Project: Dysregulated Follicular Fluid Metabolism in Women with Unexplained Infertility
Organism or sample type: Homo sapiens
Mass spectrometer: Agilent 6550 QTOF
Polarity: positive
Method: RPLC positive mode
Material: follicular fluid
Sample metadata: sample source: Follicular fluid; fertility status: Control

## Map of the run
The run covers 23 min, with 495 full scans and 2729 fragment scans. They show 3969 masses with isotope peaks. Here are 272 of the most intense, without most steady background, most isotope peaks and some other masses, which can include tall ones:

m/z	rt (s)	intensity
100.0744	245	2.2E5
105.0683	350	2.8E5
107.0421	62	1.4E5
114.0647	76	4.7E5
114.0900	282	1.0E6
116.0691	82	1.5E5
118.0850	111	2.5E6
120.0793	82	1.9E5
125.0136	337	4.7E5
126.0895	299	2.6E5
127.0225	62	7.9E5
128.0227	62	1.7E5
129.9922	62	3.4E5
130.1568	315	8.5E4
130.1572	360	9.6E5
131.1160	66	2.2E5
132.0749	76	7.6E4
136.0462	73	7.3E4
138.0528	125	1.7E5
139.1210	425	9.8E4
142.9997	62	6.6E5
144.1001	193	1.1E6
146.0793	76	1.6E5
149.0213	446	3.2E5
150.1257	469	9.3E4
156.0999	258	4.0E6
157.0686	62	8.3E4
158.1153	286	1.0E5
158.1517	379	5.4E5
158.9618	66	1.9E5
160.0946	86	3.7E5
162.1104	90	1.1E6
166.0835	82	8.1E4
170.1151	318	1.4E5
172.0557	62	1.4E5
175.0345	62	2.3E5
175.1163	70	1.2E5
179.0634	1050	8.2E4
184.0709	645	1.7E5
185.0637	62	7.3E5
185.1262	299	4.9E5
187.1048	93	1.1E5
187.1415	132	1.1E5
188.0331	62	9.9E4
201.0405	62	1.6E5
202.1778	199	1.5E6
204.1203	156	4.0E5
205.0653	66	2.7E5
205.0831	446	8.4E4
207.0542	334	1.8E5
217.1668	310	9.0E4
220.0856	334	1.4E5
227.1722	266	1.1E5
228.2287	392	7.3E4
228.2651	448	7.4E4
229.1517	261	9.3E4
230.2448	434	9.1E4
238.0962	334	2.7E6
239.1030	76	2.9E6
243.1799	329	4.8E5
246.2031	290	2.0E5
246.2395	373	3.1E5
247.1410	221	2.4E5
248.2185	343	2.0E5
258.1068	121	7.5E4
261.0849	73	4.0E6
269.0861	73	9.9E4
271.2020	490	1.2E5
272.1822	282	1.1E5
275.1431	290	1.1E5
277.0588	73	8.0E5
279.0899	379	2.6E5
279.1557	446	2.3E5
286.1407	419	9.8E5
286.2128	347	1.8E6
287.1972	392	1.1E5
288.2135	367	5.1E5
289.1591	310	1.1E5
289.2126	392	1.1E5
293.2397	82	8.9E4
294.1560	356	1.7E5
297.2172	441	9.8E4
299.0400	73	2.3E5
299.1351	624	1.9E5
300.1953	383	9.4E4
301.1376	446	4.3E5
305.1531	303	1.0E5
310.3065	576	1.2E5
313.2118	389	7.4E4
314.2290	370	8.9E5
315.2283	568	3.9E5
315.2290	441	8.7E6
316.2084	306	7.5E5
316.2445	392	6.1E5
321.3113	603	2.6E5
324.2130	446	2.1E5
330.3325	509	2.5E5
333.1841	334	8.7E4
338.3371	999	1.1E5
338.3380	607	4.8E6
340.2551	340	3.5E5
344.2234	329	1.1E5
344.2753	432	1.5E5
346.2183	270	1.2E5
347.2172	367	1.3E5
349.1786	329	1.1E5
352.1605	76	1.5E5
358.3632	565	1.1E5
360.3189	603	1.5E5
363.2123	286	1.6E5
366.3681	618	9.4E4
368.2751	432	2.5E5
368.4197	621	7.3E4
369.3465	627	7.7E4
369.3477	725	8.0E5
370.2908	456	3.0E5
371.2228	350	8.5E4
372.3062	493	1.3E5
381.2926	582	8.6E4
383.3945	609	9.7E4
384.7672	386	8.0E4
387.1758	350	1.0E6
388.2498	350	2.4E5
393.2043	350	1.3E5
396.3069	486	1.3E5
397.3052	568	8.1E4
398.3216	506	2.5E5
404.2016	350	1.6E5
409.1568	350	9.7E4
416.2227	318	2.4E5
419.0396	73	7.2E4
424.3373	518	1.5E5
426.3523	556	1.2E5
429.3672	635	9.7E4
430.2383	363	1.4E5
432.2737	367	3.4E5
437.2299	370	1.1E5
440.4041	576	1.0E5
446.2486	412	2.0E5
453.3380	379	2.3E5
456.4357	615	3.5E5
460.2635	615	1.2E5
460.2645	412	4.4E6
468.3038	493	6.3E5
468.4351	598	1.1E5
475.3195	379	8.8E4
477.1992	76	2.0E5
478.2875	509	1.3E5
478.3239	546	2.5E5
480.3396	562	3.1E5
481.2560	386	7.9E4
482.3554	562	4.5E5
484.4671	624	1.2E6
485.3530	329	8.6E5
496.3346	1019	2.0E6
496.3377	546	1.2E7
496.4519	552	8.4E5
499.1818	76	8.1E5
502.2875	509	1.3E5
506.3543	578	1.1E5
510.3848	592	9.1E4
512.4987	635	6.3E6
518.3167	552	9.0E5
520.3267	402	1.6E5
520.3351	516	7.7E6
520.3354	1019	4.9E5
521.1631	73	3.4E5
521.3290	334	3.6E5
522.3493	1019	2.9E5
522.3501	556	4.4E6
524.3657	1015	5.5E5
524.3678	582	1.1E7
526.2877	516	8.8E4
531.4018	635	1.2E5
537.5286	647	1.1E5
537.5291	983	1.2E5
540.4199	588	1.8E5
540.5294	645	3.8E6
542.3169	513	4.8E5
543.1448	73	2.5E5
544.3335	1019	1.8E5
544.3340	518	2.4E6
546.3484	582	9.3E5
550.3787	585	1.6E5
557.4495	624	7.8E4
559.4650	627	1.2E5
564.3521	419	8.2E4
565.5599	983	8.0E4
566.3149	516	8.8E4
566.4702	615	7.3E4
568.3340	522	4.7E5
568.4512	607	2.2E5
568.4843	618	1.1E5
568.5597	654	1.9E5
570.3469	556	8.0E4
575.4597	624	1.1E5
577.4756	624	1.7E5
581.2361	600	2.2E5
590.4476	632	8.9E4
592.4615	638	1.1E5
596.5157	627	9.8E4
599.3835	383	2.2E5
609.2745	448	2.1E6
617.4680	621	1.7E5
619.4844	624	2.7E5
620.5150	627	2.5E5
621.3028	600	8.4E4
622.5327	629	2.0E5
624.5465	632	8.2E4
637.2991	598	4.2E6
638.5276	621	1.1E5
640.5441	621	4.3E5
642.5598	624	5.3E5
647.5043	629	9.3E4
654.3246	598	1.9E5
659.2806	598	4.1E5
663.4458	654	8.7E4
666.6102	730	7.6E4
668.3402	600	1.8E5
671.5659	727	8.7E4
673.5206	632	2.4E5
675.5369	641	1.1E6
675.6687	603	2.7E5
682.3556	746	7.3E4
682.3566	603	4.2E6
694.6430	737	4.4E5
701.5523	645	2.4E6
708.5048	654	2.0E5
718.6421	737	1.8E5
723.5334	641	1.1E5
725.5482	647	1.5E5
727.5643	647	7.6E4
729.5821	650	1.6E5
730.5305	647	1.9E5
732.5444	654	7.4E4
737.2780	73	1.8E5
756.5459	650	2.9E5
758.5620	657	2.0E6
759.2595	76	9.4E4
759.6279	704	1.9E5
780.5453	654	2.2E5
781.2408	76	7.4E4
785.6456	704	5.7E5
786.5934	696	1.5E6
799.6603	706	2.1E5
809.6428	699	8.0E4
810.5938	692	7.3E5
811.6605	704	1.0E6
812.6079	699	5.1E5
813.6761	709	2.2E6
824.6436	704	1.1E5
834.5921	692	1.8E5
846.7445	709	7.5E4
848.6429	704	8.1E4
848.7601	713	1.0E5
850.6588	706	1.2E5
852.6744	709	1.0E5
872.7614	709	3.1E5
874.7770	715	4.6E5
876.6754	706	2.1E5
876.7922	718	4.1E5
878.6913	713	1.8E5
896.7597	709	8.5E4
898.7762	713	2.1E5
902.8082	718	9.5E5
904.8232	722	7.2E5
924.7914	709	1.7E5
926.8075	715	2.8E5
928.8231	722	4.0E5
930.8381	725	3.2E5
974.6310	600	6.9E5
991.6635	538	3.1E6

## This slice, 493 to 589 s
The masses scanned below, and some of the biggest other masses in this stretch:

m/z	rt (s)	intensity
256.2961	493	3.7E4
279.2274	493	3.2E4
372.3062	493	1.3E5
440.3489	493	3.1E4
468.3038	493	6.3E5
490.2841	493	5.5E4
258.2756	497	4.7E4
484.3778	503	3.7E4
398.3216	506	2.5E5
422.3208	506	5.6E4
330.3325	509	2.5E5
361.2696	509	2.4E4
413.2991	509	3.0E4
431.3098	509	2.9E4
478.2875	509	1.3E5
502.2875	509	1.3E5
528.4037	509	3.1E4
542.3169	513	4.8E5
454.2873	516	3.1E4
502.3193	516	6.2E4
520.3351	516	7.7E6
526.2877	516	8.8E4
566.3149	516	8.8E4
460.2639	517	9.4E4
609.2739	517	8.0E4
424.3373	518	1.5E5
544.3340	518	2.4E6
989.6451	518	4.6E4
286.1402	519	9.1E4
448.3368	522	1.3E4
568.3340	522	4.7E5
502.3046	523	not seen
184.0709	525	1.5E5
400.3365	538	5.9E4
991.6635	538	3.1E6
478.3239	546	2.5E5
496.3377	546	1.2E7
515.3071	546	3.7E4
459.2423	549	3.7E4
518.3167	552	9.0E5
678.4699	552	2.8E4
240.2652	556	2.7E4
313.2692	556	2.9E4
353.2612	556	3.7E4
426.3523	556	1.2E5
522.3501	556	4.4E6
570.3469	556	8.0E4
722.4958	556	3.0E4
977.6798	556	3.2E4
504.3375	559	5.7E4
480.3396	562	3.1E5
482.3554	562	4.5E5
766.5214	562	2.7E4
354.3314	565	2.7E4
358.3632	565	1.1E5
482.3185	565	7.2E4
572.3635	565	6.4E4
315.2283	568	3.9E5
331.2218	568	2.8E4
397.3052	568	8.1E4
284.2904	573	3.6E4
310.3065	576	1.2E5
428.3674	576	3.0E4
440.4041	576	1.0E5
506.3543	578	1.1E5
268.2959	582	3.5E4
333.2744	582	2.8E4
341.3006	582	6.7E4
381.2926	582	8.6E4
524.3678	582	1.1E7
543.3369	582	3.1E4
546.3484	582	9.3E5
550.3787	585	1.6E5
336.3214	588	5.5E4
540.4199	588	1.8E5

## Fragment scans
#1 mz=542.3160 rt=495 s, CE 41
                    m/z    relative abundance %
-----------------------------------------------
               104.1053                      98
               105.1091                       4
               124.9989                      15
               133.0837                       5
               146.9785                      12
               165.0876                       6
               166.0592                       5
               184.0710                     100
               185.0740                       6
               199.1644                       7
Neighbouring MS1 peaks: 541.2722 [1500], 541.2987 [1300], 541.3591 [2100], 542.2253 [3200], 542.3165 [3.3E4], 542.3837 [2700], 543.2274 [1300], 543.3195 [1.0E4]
Composition C26H50NNaO7P+; not identified further. Class: Glycerophospholipids.
Assigned peaks:
  165.0876: C8H14NaO2+
  104.1053: C5H14NO+

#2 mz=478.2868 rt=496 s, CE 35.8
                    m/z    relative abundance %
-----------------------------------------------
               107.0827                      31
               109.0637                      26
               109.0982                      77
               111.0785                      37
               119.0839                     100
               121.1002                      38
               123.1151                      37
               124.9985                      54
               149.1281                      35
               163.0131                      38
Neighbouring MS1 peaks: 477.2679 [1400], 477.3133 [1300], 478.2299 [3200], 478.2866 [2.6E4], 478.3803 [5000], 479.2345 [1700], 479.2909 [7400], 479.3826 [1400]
Low-mass fragments fit 123.1151 C9H15+, 121.1002 C9H13+, 119.0839 C9H11+.

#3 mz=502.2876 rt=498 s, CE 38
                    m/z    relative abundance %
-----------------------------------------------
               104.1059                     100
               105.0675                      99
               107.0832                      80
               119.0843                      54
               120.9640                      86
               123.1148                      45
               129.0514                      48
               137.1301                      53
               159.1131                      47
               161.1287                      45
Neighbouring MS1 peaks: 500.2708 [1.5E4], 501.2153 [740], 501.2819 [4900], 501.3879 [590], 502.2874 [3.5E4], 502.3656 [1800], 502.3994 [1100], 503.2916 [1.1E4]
The ion is best explained as C25H45NO7P+.
Assigned peaks:
  119.0843: C9H11+
  104.1059: C5H14NO+

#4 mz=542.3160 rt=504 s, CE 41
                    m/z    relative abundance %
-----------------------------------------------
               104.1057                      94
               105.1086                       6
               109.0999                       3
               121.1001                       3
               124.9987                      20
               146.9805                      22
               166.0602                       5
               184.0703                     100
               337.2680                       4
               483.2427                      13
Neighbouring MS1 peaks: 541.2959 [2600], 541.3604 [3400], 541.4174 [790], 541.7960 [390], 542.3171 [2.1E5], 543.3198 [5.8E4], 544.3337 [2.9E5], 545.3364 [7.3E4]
Best ion formula, uncertain: C26H50NNaO7P+. Class: Glycerophospholipids. A better scan would help confirm this.
Assigned peaks:
  483.2427: C23H41NaO7P+ loss of C3H9N
  146.9805: C2H5NaO4P+
  104.1057: C5H14NO+

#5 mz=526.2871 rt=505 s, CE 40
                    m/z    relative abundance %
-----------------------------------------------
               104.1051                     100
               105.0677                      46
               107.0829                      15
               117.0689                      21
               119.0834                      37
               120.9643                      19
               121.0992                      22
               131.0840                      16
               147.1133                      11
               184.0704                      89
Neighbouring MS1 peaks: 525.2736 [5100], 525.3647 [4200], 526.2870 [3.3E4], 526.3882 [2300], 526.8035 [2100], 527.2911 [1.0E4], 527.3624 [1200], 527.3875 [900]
Low-mass fragments fit 131.0840 C10H11+, 121.0992 C9H13+, 117.0689 C9H9+.

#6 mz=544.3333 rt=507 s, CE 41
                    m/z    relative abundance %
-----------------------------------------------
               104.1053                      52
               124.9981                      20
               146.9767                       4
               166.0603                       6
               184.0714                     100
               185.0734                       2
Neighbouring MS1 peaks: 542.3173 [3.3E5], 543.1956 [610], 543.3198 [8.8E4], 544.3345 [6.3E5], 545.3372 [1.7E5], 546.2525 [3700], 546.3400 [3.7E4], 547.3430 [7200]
Likely the lipid LPC 20:4 (C28H50NO7P, [M+H]+).
Assigned peaks:
  184.0714: C5H15NO4P+
  124.9981: C2H6O4P+
  104.1053: C5H14NO+

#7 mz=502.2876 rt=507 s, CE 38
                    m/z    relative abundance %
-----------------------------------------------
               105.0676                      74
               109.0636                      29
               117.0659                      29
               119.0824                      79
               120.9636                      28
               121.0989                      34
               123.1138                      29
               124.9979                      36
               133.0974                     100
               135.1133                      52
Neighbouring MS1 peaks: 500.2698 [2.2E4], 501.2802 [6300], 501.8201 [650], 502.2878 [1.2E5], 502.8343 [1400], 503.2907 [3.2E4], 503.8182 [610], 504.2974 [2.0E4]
No confident match or formula.

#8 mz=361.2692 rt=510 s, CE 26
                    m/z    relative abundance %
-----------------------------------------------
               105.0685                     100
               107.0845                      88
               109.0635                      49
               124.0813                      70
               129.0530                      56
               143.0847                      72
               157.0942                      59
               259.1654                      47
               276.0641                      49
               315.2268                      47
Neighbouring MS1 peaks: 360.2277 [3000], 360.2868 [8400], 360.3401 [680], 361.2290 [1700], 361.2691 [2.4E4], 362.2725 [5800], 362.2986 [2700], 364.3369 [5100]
Mass differences fit C2H6O to 315.2268. Low-mass fragments fit 143.0847 C11H11+, 107.0845 C8H11+, 105.0685 C8H9+.

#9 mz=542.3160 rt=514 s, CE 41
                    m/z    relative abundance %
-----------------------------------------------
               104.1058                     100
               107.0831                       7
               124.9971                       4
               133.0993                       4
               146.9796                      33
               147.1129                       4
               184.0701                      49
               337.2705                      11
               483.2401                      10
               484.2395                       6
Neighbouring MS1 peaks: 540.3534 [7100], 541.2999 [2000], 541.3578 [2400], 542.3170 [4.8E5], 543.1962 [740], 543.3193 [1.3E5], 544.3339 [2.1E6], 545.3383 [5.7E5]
Likely the lipid LPC 18:2 (C26H50NO7P, [M+Na]+).
Assigned peaks:
  484.2395: C22H40NNaO7P+ loss of C4H10
  146.9796: C2H5NaO4P+
  133.0993: C10H13+
  104.1058: C5H14NO+

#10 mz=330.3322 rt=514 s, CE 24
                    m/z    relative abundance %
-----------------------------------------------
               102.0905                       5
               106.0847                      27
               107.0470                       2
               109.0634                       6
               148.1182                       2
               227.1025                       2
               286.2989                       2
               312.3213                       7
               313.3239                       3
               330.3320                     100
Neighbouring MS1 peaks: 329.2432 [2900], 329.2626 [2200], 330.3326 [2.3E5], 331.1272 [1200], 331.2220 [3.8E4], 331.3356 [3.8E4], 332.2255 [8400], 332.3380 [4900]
Composition C20H44NO2+; not identified further. Class: Fatty Acyls. A better scan would help confirm this.

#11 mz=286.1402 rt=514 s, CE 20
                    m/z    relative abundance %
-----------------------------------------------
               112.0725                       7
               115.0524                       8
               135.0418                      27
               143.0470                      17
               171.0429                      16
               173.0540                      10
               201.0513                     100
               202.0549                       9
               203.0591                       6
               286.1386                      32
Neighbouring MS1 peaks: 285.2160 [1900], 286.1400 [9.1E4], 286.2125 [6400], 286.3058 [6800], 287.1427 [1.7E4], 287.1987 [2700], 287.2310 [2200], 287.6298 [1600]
Composition C17H20NO3+; not identified further. A better scan would help confirm this. Some main peaks are unassigned, so the spectrum may be mixed.

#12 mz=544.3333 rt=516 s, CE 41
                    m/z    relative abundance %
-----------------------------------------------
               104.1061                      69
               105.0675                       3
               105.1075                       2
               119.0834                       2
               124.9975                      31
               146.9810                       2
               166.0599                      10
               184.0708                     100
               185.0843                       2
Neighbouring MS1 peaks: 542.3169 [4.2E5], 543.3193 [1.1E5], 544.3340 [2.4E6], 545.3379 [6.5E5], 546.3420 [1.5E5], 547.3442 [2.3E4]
Likely the lipid LPC 20:4 (C28H50NO7P, [M+H]+).
Assigned peaks:
  184.0708: C5H15NO4P+
  104.1061: C5H14NO+

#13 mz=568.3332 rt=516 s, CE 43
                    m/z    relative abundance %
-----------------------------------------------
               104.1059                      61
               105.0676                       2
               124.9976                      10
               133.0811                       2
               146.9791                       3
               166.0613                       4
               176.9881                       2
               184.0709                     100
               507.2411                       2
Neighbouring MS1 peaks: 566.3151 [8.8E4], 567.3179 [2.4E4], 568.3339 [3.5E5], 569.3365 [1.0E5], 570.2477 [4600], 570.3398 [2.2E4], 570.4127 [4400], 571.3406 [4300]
Likely formula C30H50NO7P ([M+H]+, ion C30H51NO7P+). Class: Glycerophospholipids.
Assigned peaks:
  184.0709: C5H15NO4P+
  104.1059: C5H14NO+

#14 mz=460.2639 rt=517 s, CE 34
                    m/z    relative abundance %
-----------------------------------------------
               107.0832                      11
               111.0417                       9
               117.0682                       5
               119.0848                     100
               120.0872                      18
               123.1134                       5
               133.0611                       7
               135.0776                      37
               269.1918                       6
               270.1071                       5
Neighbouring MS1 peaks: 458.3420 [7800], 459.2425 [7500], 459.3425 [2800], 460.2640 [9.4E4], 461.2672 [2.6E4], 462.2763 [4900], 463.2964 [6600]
Best ion formula, uncertain: C26H38NO6+. A better scan would help confirm this.
Assigned peaks:
  119.0848: C9H11+
  117.0682: C9H9+

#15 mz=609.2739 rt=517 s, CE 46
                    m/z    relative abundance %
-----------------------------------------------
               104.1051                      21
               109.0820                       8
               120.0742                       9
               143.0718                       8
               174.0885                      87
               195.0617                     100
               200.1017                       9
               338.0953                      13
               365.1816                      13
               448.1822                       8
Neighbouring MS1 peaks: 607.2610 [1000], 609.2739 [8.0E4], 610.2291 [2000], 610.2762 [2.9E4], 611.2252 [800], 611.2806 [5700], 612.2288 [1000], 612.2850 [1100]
Composition C33H41N2O9+; not identified further. A better scan would help confirm this.

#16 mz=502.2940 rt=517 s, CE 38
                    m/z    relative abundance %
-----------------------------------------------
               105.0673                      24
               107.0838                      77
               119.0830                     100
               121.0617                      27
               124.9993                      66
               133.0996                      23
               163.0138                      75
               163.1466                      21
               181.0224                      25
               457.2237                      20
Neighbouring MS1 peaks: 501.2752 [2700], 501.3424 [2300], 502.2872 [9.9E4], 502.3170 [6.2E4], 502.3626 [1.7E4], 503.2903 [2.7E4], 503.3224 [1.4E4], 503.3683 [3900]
Low-mass fragments fit 163.1466 C12H19+, 133.0996 C10H13+, 107.0838 C8H11+.

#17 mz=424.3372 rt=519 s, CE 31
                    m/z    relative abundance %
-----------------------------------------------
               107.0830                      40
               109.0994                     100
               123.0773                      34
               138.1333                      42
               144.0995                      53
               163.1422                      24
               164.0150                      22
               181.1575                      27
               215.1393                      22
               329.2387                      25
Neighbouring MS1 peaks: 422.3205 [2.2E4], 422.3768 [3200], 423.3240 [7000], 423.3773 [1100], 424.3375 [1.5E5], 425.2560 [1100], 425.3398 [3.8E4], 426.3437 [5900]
Best ion formula, uncertain: C25H46NO4+. A better scan would help confirm this. Some main peaks are unassigned, so the spectrum may be mixed.

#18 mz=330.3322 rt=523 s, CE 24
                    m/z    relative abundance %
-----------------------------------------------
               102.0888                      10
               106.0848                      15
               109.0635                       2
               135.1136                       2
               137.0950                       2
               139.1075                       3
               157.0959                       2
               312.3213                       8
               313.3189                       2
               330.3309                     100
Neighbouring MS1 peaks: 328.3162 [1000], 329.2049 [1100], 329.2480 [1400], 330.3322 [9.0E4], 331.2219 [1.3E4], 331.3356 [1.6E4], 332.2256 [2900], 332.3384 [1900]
Mass differences fit H2O to 312.3213. Low-mass fragments fit 106.0848 C4H12NO2+.

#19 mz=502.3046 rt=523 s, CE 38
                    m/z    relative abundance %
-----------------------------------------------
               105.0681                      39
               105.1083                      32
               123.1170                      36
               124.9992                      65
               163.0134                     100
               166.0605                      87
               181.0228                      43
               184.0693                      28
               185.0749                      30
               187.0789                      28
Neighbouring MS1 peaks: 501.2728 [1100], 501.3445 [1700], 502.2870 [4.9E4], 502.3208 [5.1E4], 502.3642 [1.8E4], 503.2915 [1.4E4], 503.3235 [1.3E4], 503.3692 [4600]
Low-mass fragments fit 105.0681 C8H9+.

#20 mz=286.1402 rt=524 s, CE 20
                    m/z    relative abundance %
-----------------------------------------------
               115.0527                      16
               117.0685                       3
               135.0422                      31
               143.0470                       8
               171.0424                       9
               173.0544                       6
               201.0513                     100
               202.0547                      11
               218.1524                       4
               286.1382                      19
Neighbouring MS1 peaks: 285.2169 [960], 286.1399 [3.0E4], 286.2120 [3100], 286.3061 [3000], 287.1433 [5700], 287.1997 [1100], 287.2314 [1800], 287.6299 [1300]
Composition C17H20NO3+; not identified further. A better scan would help confirm this. Some main peaks are unassigned, so the spectrum may be mixed.

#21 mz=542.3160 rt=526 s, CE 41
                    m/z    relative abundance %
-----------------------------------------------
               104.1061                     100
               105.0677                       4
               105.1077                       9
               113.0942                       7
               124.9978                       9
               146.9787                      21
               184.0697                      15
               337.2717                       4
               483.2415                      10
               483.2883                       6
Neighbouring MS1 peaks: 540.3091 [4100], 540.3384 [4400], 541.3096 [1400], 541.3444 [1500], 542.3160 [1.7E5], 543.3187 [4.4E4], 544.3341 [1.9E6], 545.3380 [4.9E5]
Likely the lipid LPC 18:2 (C26H50NO7P, [M+Na]+).
Assigned peaks:
  483.2415: C23H41NaO7P+ loss of C3H9N
  337.2717: C21H37O3+
  113.0942: C7H13O+
  104.1061: C5H14NO+

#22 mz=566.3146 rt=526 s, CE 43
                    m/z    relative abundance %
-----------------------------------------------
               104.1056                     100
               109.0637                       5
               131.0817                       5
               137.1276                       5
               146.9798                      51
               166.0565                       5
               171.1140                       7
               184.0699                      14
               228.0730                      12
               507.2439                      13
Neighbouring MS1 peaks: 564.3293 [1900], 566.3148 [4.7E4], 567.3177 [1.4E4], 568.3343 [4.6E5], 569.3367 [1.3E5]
This mass peaks at the same time as that of scan 6, and the two masses fit one molecule, C28H50NO7P, as [M+H]+ there and [M+Na]+ here. Tentatively the lipid LPC 20:4 (C28H50NO7P, [M+Na]+).
Assigned peaks:
  507.2439: C25H41NaO7P+ loss of C3H9N
  228.0730: C8H16NNaO3P+
  146.9798: C2H5NaO4P+
  109.0637: C7H9O+
  104.1056: C5H14NO+

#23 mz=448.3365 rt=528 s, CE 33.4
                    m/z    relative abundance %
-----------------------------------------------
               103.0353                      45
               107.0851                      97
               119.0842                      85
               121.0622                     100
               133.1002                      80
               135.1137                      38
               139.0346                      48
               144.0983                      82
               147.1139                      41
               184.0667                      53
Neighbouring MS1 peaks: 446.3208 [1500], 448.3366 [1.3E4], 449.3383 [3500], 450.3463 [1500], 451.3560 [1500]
Low-mass fragments fit 133.1002 C10H13+, 119.0842 C9H11+, 107.0851 C8H11+.

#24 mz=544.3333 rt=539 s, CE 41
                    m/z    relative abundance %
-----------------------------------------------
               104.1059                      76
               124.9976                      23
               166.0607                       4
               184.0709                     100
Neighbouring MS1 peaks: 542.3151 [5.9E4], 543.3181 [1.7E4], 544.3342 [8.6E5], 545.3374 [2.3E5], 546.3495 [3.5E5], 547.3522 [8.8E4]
Composition C26H52NNaO7P+; not identified further. Class: Glycerophospholipids. This ion alone may not settle the call.
Assigned peaks:
  104.1059: C5H14NO+

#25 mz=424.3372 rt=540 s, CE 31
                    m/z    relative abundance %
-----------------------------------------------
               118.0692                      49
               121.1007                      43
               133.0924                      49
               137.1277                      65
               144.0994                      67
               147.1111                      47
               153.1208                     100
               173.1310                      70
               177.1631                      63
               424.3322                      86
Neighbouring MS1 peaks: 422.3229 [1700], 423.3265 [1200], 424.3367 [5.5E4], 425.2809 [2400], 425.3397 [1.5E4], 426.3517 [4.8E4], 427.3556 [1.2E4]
Low-mass fragments fit 173.1310 C13H17+, 147.1111 C6H15N2O2+, 121.1007 C9H13+.

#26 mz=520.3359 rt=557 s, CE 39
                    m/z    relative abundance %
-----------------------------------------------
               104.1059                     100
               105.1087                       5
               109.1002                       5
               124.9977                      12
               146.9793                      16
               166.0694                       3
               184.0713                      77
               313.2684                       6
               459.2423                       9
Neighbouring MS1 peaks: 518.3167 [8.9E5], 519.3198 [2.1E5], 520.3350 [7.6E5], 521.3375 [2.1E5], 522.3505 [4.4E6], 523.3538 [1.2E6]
This mass peaks at the same time as that of scan 9, and the two masses fit one molecule, C26H50NO7P, as [M+Na]+ there and [M+H]+ here. The ion is then C26H51NO7P+.
Assigned peaks:
  184.0713: C5H15NO4P+
  109.1002: C8H13+
  104.1059: C5H14NO+

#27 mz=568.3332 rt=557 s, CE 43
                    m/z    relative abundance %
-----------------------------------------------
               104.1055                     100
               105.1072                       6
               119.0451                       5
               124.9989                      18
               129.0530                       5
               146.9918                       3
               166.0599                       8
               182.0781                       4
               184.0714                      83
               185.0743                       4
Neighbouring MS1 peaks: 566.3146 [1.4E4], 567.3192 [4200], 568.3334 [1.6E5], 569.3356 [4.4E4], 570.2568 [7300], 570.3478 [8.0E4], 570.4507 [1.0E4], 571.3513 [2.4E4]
Likely formula C30H50NO7P ([M+H]+, ion C30H51NO7P+). Class: Glycerophospholipids.
Assigned peaks:
  184.0714: C5H15NO4P+
  129.0530: C6H9O3+
  124.9989: C2H6O4P+
  104.1055: C5H14NO+

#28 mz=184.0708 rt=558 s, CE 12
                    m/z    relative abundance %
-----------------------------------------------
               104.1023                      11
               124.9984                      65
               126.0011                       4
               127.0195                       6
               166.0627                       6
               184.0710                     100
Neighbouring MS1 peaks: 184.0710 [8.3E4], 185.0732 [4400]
This mass peaks at the same time as that of scan 13, whose fragments include this mass, so it may be a piece formed before the scan. From this scan alone: Composition C5H15NO4P+; not identified further. A better scan would help confirm this.
Assigned peaks:
  184.0710: C5H15NO4P+ (precursor)
  124.9984: C2H6O4P+ loss of C3H9N

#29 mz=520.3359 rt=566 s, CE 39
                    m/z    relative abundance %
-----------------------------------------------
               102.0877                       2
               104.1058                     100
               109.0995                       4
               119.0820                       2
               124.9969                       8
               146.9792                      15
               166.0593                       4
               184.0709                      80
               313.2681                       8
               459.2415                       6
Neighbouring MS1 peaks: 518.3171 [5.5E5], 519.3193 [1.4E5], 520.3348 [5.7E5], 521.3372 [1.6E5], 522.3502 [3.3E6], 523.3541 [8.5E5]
This mass peaks at the same time as that of scan 9, and together they fit one molecule, C26H50NO7P, as [M+Na]+ there and [M+H]+ here. The ion is then C26H51NO7P+.
Assigned peaks:
  184.0709: C5H15NO4P+
  104.1058: C5H14NO+

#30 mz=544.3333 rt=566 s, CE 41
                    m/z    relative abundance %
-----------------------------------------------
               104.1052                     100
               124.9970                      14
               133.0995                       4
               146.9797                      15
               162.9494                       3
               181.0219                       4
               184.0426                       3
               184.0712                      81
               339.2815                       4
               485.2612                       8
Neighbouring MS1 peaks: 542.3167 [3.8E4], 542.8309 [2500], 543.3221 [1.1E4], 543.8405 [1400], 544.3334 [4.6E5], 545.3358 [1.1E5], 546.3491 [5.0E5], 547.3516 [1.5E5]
Likely the lipid LPC 18:1 (C26H52NO7P, [M+Na]+). This ion alone may not settle the call.
Assigned peaks:
  485.2612: C23H43NaO7P+ loss of C3H9N
  146.9797: C2H5NaO4P+
  104.1052: C5H14NO+

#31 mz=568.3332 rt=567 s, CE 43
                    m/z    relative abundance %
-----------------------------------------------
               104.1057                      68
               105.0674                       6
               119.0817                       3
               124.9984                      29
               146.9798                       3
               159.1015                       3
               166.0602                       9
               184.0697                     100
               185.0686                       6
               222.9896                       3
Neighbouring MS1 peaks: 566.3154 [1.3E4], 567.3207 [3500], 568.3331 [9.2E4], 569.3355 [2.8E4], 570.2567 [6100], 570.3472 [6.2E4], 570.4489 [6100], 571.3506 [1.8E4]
Composition C30H51NO7P+; not identified further. A better scan would help confirm this.

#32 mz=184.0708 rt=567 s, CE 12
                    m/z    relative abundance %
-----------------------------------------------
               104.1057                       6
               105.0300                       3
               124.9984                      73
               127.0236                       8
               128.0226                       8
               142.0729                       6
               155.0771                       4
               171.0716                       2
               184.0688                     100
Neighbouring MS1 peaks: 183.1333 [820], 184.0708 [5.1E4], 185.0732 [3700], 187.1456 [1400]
This mass peaks at the same time as that of scan 13, whose fragments include this mass, so it may be a piece broken off in the ion source. From this scan alone: Mass differences fit C3H9N to 124.9984. Low-mass fragments fit 104.1057 C5H14NO+.

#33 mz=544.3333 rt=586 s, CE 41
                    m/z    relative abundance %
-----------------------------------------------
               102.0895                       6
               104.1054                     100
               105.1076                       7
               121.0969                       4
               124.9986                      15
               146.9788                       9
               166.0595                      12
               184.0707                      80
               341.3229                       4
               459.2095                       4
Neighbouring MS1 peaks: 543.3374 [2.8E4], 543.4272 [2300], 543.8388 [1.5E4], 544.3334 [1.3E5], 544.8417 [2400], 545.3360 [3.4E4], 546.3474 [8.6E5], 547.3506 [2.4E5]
Likely the lipid LPC 18:1 (C26H52NO7P, [M+Na]+). This ion alone may not settle the call.
Assigned peaks:
  104.1054: C5H14NO+

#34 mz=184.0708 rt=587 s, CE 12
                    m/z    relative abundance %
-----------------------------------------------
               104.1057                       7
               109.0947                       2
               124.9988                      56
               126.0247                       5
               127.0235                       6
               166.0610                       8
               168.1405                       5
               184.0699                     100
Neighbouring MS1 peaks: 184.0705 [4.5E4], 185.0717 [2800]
This mass peaks at the same time as that of scan 13, which has this ion among its fragments, so it may be a piece formed before the scan. Without that clue: Mass differences fit H2O to 166.0610, HPO3 to 104.1057. Low-mass fragments fit 104.1057 C5H14NO+.

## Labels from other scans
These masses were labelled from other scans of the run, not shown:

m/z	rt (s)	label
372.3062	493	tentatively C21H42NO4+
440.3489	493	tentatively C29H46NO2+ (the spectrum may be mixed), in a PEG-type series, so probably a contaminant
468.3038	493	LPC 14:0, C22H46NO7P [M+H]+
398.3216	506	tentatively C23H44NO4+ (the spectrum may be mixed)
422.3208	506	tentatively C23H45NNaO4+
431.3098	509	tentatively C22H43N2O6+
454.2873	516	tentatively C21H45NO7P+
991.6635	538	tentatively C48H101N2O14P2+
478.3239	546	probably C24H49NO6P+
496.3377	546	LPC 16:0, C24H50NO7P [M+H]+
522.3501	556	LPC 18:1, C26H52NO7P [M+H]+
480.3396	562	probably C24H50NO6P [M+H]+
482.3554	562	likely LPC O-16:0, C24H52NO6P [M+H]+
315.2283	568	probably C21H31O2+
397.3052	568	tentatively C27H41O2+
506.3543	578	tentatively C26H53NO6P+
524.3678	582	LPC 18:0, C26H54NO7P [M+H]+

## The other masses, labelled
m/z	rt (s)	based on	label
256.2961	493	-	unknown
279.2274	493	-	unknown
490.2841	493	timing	probably [M+Na]+ of the molecule that gives 468.3038 (LPC 14:0)
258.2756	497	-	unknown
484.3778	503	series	likely an ethoxylated polymer, one of a series 44.026 Da apart in neutral mass
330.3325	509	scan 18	unknown
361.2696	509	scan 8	unknown
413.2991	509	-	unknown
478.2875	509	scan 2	unknown
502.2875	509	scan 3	C25H45NO7P+
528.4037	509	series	likely an ethoxylated polymer, one of a series 44.026 Da apart in neutral mass
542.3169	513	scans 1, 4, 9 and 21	likely LPC 18:2, C26H50NO7P [M+Na]+
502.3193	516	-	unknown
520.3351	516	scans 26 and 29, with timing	probably [M+H]+ of the molecule that gives 542.3169 (likely LPC 18:2)
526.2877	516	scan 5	unknown
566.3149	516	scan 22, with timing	probably [M+Na]+ of the molecule that gives 544.3340 (likely LPC 20:4)
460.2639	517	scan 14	tentatively C26H38NO6+
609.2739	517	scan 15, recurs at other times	probably C33H41N2O9+ (perhaps background, or a peak's tail)
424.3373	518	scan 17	tentatively C25H46NO4+ (the spectrum may be mixed)
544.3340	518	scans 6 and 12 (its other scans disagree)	likely LPC 20:4, C28H50NO7P [M+H]+
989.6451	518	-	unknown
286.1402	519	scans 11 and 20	probably C17H20NO3+ (the spectrum may be mixed)
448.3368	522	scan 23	unknown
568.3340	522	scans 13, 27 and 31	probably C30H50NO7P [M+H]+
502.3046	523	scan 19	unknown
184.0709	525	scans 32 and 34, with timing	probably an in-source fragment of the molecule that gives 568.3340 (C30H50NO7P)
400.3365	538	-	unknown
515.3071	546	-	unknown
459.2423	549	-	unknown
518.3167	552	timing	probably [M+Na]+ of the molecule that gives 496.3377 (LPC 16:0)
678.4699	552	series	likely an ethoxylated polymer, one of a series 44.026 Da apart in neutral mass
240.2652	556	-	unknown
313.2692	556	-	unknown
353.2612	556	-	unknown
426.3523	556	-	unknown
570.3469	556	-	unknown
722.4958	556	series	likely an ethoxylated polymer, one of a series 44.026 Da apart in neutral mass
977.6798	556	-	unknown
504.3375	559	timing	probably [M+Na]+ of the molecule that gives 482.3554 (likely LPC O-16:0)
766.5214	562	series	likely an ethoxylated polymer, one of a series 44.026 Da apart in neutral mass
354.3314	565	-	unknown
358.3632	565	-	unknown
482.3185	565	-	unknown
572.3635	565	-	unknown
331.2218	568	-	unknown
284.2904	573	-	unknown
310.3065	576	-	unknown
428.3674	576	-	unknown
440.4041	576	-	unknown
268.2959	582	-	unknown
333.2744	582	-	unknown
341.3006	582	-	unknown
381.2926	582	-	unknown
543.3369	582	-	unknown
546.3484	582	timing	probably [M+Na]+ of the molecule that gives 524.3678 (LPC 18:0)
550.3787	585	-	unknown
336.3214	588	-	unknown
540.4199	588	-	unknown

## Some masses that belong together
- At 493 s, 2 masses probably come from one molecule, LPC 14:0 (C22H46NO7P): 468.3038 [M+H]+ and 490.2841 [M+Na]+.
- At 513 s, 2 masses probably come from one molecule, likely LPC 18:2 (C26H50NO7P): 542.3169 [M+Na]+ and 520.3351 [M+H]+.
- At 518 s, 2 masses probably come from one molecule, likely LPC 20:4 (C28H50NO7P): 544.3340 [M+H]+ and 566.3149 [M+Na]+.
- At 522 s, 2 masses probably come from one molecule, C30H50NO7P: 568.3340 [M+H]+ and 184.0709 fragment.
- At 546 s, 2 masses probably come from one molecule, LPC 16:0 (C24H50NO7P): 496.3377 [M+H]+ and 518.3167 [M+Na]+.
- At 562 s, 2 masses probably come from one molecule, likely LPC O-16:0 (C24H52NO6P): 482.3554 [M+H]+ and 504.3375 [M+Na]+.
- At 582 s, 2 masses probably come from one molecule, LPC 18:0 (C26H54NO7P): 524.3678 [M+H]+ and 546.3484 [M+Na]+.